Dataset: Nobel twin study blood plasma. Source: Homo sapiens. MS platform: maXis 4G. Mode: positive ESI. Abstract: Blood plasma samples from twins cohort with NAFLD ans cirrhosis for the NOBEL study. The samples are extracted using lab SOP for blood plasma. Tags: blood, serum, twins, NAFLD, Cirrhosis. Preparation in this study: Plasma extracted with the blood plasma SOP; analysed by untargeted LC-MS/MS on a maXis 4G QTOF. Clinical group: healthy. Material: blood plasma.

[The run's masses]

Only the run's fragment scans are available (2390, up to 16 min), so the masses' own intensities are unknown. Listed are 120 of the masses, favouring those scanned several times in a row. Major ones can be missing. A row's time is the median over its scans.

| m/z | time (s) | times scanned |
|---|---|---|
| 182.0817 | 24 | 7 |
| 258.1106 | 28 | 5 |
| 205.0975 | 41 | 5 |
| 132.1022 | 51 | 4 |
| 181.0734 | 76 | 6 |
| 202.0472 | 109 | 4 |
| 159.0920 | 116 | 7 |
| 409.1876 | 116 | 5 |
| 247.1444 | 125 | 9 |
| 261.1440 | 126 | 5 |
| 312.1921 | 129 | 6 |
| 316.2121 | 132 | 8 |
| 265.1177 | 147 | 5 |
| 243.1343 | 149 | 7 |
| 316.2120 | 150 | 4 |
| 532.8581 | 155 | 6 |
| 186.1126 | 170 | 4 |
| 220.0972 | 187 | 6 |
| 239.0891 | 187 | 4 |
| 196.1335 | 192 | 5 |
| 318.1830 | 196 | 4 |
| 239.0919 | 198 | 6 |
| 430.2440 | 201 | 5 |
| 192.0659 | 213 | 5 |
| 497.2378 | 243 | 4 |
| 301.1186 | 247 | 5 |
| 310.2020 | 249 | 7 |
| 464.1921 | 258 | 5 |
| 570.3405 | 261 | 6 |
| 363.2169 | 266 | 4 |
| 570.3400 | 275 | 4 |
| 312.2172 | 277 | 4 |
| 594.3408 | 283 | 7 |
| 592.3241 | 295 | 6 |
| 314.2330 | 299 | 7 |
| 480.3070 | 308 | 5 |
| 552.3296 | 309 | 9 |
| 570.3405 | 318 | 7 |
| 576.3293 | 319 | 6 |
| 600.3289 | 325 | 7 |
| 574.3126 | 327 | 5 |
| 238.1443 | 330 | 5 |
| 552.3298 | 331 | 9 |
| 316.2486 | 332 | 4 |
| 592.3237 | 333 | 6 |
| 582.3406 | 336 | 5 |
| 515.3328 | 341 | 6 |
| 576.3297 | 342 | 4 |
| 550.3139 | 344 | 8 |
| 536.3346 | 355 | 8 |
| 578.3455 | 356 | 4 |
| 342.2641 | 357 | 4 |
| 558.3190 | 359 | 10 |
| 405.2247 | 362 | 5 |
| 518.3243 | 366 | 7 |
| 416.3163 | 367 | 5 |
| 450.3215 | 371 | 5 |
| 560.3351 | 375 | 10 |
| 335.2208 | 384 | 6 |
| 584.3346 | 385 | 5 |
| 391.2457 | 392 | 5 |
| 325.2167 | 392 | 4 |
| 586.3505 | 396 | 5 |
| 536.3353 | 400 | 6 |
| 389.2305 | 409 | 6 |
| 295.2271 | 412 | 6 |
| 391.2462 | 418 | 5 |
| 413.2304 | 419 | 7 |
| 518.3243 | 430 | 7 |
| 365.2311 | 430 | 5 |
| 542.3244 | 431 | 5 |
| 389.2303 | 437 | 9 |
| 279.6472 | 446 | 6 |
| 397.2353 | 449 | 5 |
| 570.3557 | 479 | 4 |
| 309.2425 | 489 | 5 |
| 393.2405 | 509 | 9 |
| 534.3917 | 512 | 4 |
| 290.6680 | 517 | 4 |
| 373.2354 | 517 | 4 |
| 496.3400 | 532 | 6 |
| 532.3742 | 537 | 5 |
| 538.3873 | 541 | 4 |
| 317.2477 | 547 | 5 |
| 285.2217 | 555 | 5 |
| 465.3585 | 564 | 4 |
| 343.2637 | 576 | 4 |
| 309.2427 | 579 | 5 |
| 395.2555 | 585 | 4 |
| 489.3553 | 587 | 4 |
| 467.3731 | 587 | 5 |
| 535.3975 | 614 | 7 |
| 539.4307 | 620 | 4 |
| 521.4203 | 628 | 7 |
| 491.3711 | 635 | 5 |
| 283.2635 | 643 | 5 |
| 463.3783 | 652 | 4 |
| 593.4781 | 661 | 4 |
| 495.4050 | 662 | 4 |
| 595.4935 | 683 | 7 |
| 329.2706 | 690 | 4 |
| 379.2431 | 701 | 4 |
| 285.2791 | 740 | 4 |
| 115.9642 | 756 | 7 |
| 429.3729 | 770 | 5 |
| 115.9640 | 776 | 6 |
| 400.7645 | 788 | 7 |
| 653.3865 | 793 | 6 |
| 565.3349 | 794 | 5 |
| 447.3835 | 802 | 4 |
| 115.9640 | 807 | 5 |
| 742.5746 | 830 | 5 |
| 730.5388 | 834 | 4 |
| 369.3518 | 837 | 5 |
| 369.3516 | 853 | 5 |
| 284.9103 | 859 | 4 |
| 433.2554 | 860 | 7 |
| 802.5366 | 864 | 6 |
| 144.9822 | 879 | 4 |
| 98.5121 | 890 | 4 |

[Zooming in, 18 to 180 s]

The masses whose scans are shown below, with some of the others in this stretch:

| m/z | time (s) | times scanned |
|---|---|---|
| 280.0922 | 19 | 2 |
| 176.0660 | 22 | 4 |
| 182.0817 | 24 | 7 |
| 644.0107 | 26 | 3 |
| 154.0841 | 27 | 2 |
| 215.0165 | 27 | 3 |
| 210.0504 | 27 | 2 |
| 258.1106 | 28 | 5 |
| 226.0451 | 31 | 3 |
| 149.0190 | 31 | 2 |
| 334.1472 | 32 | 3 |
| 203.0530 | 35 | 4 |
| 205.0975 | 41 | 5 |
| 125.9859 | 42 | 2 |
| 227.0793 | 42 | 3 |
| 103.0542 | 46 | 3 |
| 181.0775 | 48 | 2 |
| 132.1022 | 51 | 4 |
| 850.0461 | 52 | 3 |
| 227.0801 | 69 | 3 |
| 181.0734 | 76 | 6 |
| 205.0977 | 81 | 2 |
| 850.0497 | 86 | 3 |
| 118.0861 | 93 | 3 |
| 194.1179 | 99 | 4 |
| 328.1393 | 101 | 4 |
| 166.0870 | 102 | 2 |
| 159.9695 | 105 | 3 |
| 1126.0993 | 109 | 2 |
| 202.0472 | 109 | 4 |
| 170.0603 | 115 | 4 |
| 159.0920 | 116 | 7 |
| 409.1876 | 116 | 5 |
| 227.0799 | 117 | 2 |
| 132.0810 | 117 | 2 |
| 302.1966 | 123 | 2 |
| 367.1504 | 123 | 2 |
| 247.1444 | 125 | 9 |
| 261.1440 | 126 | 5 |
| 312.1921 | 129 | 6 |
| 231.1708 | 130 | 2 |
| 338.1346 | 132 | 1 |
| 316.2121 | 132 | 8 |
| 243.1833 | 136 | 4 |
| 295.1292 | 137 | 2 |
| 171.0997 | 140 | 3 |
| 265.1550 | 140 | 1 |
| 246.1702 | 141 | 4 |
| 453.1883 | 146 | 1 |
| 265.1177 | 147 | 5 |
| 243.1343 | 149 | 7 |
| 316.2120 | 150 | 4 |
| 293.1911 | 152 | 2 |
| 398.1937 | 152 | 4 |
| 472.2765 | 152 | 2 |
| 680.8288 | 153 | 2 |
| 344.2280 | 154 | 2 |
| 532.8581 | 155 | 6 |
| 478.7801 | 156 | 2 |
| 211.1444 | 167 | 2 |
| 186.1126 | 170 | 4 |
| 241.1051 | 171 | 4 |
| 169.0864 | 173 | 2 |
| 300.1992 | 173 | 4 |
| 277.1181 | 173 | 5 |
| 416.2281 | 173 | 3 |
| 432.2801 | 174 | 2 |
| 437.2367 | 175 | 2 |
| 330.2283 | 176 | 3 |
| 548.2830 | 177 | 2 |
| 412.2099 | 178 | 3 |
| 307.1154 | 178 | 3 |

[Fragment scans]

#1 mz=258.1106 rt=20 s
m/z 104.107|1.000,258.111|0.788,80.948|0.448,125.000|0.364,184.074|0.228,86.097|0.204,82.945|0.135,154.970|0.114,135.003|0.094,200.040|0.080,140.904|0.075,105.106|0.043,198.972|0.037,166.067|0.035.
Composition C8H21NO6P+; not identified further.
Peak assignments: 86.097 C5H12N+ (C3H9O6P lost) | 104.107 C5H14NO+ (C3H7O5P lost) | 125.000 C2H6O4P+ (C6H15NO2 lost) | 258.111 C8H21NO6P+ precursor

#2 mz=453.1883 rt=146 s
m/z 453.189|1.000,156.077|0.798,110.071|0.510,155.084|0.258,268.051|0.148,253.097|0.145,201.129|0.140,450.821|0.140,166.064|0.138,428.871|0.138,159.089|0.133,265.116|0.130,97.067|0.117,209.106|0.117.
Low-mass fragments fit 110.071 C5H8N3+. Possible markers: 110.071 (histidine immonium).

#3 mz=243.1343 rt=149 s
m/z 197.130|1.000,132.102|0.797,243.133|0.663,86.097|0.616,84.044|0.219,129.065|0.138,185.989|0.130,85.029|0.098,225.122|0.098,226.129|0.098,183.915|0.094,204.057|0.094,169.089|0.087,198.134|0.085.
Likely formula C11H18N2O4 ([M+H]+, ion C11H19N2O4+). Likely class: Carboxylic acids and derivatives.
Candidates for C11H18N2O4 [M+H]+, with the chance of each: Pyroglutamylleucine, CC(C)CC(NC(=O)C1CCC(=O)N1)C(=O)O 22% | PyroglutamylIsoleucine, CCC(C)C(NC(=O)C1CCC(=O)N1)C(=O)O 5% | other 73%
Peak assignments: 84.044 C4H6NO+ (C7H13NO3 lost) | 85.029 C4H5O2+ (C7H14N2O2 lost) | 86.097 C5H12N+ (C6H7NO4 lost) | 132.102 C6H14NO2+ (C5H5NO2 lost) | 243.133 C11H19N2O4+ precursor

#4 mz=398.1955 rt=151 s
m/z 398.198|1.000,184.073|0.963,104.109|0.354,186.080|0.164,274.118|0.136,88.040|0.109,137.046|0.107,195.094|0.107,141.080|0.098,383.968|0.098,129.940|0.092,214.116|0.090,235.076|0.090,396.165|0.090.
Low-mass fragments fit 137.046 C5H5N4O+.

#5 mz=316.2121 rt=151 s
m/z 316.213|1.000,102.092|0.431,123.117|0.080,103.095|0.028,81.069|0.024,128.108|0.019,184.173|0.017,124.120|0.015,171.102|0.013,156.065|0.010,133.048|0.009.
Likely formula C16H29NO5 ([M+H]+, ion C16H30NO5+). Likely class: Fatty Acyls.
Candidates for C16H29NO5 [M+H]+, with the chance of each: COC(=O)CCC(=O)OCCN1C(C)(C)CC(O)CC1(C)C 9% | CC1(C)CC(OC(=O)CCCC(=O)O)CC(C)(C)N1CCO (in silico) 3% | COC(=O)CCC(=O)OC1CC(C)(C)N(CCO)C(C)(C)C1 (in silico) 3% | other 85%
Peak assignments: 81.069 C6H9+ | 102.092 C5H12NO+ | 123.117 C9H15+ (C7H15NO5 lost) | 316.213 C16H30NO5+ precursor

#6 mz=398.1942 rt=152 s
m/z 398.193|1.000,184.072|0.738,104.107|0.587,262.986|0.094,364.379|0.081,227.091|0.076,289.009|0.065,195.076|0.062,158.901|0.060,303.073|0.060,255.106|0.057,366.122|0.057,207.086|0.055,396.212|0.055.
Ion formula probably C16H33NO8P+.

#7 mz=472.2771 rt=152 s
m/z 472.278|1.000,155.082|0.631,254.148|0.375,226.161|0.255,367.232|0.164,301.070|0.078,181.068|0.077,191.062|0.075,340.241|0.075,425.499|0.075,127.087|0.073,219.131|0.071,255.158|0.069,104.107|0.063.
Likely formula C21H37N5O7 ([M+H]+, ion C21H38N5O7+). Likely class: Polypeptides. A better scan would help confirm this.
Candidates for C21H37N5O7 [M+H]+, with the chance of each: CCC(C)C(NC(=O)C(NC(=O)CNC(=O)C1CCCN1)C(C)C)C(=O)NC(CO)C(=O)O (in silico) 9% | CC(C)CC(NC(=O)C(NC(=O)CNC(=O)C1CCCN1)C(C)C)C(=O)NC(CO)C(=O)O (in silico) 4% | other 87%
Peak assignments: 104.107 C5H14NO+ | 127.087 C6H11N2O+ | 155.082 C7H11N2O2+ | 255.158 C14H23O4+ | 472.278 C21H38N5O7+ precursor

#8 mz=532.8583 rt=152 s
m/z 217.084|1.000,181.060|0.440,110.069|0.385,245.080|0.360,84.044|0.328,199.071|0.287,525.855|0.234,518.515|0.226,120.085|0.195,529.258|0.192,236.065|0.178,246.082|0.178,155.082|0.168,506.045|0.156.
Low-mass fragments fit 155.082 C7H11N2O2+, 84.044 C4H6NO+. Possible markers: 84.044 (glutamate or glutamine fragment).

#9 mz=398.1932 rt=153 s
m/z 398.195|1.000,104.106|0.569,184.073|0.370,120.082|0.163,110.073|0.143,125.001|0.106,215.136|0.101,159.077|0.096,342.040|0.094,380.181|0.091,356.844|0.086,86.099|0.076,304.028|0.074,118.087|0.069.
Losses from the precursor: H2O to 380.181. Low-mass fragments fit 159.077 C6H11N2O3+.

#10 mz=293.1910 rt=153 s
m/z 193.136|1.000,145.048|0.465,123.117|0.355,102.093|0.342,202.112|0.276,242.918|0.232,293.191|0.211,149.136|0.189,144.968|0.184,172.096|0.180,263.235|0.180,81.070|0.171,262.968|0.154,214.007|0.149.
Low-mass fragments fit 123.117 C9H15+, 81.070 C6H9+.

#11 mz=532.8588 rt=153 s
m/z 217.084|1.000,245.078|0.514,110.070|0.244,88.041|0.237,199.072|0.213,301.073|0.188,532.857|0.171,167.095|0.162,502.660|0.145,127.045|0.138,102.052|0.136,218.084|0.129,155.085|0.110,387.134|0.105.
Low-mass fragments fit 155.085 C12H11+.

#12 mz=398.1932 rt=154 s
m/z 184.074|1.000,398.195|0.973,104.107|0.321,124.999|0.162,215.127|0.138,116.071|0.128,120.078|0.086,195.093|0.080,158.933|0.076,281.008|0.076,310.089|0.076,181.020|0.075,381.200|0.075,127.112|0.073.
Ion formula probably C16H33NO8P+. Likely class: Glycerophospholipids.
Peak assignments: 104.107 C5H14NO+ | 116.071 C5H10NO2+ | 124.999 C2H6O4P+ | 127.112 C8H15O+ | 215.127 C11H19O4+ (C5H14NO4P lost) | 398.195 C16H33NO8P+ precursor

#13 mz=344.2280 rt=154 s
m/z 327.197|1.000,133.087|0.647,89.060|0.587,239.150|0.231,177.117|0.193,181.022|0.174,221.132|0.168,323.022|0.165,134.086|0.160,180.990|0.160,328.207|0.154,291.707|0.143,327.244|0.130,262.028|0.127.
Ion formula probably C14H34NO8+.

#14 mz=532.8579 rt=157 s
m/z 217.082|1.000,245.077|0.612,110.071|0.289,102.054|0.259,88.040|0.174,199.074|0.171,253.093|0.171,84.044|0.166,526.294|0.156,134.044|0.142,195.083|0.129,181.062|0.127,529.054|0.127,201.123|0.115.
Low-mass fragments fit 110.071 C5H8N3+, 102.054 C4H8NO2+, 88.040 C3H6NO2+, 84.044 C4H6NO+. Possible markers: 110.071 (histidine immonium), 84.044 (glutamate or glutamine fragment).

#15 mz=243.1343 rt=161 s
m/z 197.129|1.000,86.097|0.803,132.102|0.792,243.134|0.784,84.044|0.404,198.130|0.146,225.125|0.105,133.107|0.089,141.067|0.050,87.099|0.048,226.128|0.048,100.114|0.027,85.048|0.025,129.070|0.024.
Likely formula C11H18N2O4 ([M+H]+, ion C11H19N2O4+). Likely class: Carboxylic acids and derivatives.
Candidates for C11H18N2O4 [M+H]+, with the chance of each: 3-(5-butan-2-yl-3,6-dioxopiperazin-2-yl)propanoic acid, CCC(C)C1NC(=O)C(CCC(=O)O)NC1=O 5% | PyroglutamylIsoleucine, CCC(C)C(NC(=O)C1CCC(=O)N1)C(=O)O 5% | Pyroglutamylleucine, CC(C)CC(NC(=O)C1CCC(=O)N1)C(=O)O 5% | other 85%
Peak assignments: 84.044 C4H6NO+ (C7H13NO3 lost) | 86.097 C5H12N+ (C6H7NO4 lost) | 132.102 C6H14NO2+ (C5H5NO2 lost) | 197.129 C10H17N2O2+ (CH2O2 lost) | 243.134 C11H19N2O4+ precursor

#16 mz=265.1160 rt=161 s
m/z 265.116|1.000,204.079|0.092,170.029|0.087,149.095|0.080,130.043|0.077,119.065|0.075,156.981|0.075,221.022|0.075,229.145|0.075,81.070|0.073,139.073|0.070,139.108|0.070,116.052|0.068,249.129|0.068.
Composition C11H18N2NaO4+; not identified further. This ion alone may not settle the call.

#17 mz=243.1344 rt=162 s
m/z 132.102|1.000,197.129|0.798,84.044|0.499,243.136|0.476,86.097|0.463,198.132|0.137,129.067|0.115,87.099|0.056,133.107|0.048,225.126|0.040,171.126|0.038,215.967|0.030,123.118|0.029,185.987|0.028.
Likely formula C11H18N2O4 ([M+H]+, ion C11H19N2O4+). Likely class: Carboxylic acids and derivatives. A better scan would help confirm this.
Peak assignments: 84.044 C4H6NO+ (C7H13NO3 lost) | 86.097 C5H12N+ (C6H7NO4 lost) | 129.067 C5H9N2O2+ (C6H10O2 lost) | 132.102 C6H14NO2+ (C5H5NO2 lost) | 243.136 C11H19N2O4+ precursor

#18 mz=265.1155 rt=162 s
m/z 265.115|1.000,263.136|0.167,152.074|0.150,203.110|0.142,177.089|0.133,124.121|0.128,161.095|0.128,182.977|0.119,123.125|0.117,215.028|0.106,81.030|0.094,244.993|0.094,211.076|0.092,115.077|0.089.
Composition C11H18N2NaO4+; not identified further. This ion alone may not settle the call.

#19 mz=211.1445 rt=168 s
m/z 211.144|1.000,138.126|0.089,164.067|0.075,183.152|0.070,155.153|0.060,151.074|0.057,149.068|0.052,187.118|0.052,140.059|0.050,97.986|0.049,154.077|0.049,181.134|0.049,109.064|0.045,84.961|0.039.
Ion formula probably C11H19N2O2+.

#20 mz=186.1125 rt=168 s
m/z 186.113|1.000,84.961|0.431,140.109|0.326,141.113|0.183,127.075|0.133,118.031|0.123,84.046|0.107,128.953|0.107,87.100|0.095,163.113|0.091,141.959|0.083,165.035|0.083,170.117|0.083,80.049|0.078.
Likely formula C9H15NO3 ([M+H]+, ion C9H16NO3+).

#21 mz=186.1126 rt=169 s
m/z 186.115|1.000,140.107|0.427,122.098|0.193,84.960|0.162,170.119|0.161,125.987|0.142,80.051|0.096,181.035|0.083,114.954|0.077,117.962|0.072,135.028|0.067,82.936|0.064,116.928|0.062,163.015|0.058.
Losses from the precursor: CH2O2 to 140.107. Low-mass fragments fit 140.107 C8H14NO+.

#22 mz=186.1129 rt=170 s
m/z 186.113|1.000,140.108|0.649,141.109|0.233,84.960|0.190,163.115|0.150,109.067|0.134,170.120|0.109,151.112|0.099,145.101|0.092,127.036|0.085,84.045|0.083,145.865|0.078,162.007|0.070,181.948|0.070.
Composition C9H16NO3+; not identified further.

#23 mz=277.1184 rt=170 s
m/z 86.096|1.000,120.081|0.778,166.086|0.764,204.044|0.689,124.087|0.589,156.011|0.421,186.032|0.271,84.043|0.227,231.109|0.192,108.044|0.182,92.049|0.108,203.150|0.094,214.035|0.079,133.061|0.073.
Likely formula C14H16N2O4 ([M+H]+, ion C14H17N2O4+). Likely class: Carboxylic acids and derivatives.
Peak assignments: 86.096 C5H12N+ (C9H5NO4 lost) | 92.049 C6H6N+ (C8H11NO4 lost) | 108.044 C6H6NO+ (C8H11NO3 lost) | 120.081 C8H10N+ (C6H7NO4 lost) | 133.061 C4H9N2O3+ (C10H8O lost) | 166.086 C9H12NO2+ (C5H5NO2 lost) | 186.032 C11H6O3+•

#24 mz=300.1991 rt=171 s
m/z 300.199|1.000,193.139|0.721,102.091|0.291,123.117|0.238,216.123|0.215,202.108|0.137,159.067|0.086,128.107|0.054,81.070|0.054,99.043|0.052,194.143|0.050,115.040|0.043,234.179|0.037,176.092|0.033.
Low-mass fragments fit 128.107 C7H14NO+, 123.117 C9H15+, 102.091 C5H12NO+, 81.070 C6H9+.

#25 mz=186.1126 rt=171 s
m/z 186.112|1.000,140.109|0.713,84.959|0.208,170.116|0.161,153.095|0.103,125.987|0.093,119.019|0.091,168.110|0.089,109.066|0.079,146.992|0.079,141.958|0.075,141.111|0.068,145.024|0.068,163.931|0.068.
Ion formula probably C9H16NO3+.

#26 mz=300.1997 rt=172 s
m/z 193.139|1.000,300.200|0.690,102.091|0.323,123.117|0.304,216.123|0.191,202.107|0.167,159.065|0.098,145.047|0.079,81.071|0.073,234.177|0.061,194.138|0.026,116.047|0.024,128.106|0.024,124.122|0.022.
Low-mass fragments fit 123.117 C9H15+, 102.091 C5H12NO+.

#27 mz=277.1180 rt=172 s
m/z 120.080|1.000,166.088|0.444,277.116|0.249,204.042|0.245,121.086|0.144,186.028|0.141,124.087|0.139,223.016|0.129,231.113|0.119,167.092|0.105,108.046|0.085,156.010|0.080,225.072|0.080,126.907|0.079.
Composition C14H17N2O4+; not identified further. A better scan would help confirm this.

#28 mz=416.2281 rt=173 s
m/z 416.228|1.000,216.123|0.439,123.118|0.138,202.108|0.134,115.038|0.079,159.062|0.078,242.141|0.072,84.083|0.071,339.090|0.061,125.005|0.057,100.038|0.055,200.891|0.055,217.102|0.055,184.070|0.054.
No annotation.

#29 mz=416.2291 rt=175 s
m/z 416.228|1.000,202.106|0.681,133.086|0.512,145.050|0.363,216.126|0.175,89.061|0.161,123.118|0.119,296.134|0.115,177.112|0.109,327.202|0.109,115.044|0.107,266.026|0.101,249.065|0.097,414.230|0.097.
Low-mass fragments fit 145.050 C6H9O4+, 133.086 C6H13O3+. Possible markers: 133.086 (polyethylene glycol unit).

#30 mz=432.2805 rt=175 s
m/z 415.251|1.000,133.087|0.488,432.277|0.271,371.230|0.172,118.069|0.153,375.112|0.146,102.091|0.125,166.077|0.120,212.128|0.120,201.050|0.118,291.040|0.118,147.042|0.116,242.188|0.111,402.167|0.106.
Composition C18H42NO10+; not identified further. A better scan would help confirm this.

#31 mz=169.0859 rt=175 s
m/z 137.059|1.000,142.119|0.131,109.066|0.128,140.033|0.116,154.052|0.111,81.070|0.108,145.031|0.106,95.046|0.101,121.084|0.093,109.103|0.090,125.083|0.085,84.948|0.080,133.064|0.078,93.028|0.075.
Elutes with scan 20, and the two masses fit one molecule, C9H15NO3, as [M+H]+ there and [M+H-NH3]+ here. That would make the ion C9H13O3+.
Peak assignments: 81.070 C6H9+ (C3H4O3 lost) | 109.066 C7H9O+ (C2H4O2 lost) | 133.064 C9H9O+ (2 H2O lost) | 137.059 C8H9O2+ (CH4O lost)

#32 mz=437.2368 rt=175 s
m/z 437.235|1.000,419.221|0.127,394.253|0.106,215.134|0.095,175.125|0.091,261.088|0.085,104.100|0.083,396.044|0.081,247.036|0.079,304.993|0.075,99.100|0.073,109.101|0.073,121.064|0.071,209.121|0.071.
Composition C18H38NaO10+; not identified further. This ion alone may not settle the call.

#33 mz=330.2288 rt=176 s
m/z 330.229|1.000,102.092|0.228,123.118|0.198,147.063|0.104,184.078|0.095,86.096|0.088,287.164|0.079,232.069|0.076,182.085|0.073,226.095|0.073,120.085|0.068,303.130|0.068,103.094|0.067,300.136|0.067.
Ion formula probably C17H32NO5+. A better scan would help confirm this.

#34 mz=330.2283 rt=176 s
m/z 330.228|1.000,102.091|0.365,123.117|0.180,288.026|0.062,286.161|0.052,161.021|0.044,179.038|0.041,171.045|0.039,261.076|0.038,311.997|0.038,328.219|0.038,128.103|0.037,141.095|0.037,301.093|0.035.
Composition C17H32NO5+; not identified further. A better scan would help confirm this.
Candidates for C17H28O5 [M+NH4]+, with the chance of each: Arteether, CCOC1OC2OC3(C)CCC4C(C)CCC(C1C)C24OO3 6% | CC=C1CC(CO)(COC(=O)CC(C(C)C)C(C)C)OC1=O 4% | other 90%
Peak assignments: 102.091 C5H12NO+ | 123.117 C9H15+ | 330.228 C17H32NO5+ precursor

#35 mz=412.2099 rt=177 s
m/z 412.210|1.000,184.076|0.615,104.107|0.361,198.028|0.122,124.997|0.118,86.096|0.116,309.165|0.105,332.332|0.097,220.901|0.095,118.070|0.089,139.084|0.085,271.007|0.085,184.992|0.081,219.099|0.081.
Likely formula C17H34NO8P ([M+H]+, ion C17H35NO8P+).

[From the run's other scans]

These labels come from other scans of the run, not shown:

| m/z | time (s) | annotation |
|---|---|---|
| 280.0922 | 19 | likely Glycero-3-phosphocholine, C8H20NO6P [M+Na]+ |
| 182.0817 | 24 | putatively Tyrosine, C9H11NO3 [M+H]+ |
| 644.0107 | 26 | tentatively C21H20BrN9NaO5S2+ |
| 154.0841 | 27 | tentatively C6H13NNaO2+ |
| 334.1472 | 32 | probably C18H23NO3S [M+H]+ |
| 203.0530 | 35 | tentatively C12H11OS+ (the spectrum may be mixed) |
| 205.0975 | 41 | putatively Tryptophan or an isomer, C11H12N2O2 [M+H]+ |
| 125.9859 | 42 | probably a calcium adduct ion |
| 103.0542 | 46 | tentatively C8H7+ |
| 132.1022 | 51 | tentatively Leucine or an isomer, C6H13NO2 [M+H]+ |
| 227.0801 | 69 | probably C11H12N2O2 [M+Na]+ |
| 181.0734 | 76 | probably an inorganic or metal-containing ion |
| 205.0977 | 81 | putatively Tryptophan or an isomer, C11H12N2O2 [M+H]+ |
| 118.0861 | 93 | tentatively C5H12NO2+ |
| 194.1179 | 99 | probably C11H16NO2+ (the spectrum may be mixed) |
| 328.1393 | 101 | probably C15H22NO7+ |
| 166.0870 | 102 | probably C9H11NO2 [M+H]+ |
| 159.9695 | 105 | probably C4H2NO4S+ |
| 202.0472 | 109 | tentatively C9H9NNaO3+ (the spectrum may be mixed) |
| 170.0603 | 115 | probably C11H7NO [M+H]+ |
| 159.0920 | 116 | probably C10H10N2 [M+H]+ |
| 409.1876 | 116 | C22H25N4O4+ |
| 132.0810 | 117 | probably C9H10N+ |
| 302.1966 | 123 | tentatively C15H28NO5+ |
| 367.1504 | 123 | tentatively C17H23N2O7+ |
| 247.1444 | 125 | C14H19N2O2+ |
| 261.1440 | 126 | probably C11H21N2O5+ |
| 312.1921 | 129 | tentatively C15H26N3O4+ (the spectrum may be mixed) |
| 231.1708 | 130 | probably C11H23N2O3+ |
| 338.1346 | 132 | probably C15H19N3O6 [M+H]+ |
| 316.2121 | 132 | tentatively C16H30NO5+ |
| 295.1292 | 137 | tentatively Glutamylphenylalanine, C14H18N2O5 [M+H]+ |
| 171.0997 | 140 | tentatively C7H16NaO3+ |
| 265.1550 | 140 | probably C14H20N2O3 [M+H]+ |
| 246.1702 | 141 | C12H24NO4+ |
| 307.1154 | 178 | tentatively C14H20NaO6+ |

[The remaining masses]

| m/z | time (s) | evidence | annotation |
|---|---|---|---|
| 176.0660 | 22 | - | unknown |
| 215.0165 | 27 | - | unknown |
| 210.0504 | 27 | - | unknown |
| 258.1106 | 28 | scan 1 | C8H21NO6P+ |
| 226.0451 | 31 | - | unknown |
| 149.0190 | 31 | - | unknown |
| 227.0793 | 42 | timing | probably [M+Na]+ of the molecule that gives 205.0975 (putatively Tryptophan or an isomer) |
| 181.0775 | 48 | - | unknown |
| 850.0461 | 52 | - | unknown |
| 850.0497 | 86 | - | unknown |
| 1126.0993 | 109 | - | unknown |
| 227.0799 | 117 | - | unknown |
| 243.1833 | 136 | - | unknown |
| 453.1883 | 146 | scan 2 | unknown |
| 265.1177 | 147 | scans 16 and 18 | probably C11H18N2NaO4+ |
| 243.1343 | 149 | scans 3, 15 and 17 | probably C11H18N2O4 [M+H]+ |
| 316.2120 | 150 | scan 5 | probably C16H29NO5 [M+H]+ |
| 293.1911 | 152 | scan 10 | unknown |
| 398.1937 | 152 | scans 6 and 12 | tentatively C16H33NO8P+ |
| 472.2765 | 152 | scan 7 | probably C21H37N5O7 [M+H]+ |
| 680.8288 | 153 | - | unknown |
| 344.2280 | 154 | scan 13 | tentatively C14H34NO8+ |
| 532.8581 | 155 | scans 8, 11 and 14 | unknown |
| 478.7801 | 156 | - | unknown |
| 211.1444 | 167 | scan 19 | tentatively C11H19N2O2+ |
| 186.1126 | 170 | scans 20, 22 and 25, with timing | probably [M+NH4]+ of the molecule that gives 169.0864 (C9H12O3) |
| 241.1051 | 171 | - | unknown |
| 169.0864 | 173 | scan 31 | probably C9H12O3 [M+H]+ |
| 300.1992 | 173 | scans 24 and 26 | unknown |
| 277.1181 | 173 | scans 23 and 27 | probably C14H16N2O4 [M+H]+ |
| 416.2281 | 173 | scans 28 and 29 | unknown |
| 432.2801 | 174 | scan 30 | probably C18H42NO10+ |
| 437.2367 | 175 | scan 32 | probably C18H38NaO10+ |
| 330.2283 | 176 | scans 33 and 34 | tentatively C17H32NO5+ |
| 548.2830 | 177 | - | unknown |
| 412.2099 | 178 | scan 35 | probably C17H34NO8P [M+H]+ |

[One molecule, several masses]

- At 41 s, 2 masses probably come from one molecule, putatively Tryptophan or an isomer (C11H12N2O2): 205.0975 [M+H]+ and 227.0793 [M+Na]+.
- At 173 s, 2 masses probably come from one molecule, C9H12O3: 169.0864 [M+H]+ and 186.1126 [M+NH4]+.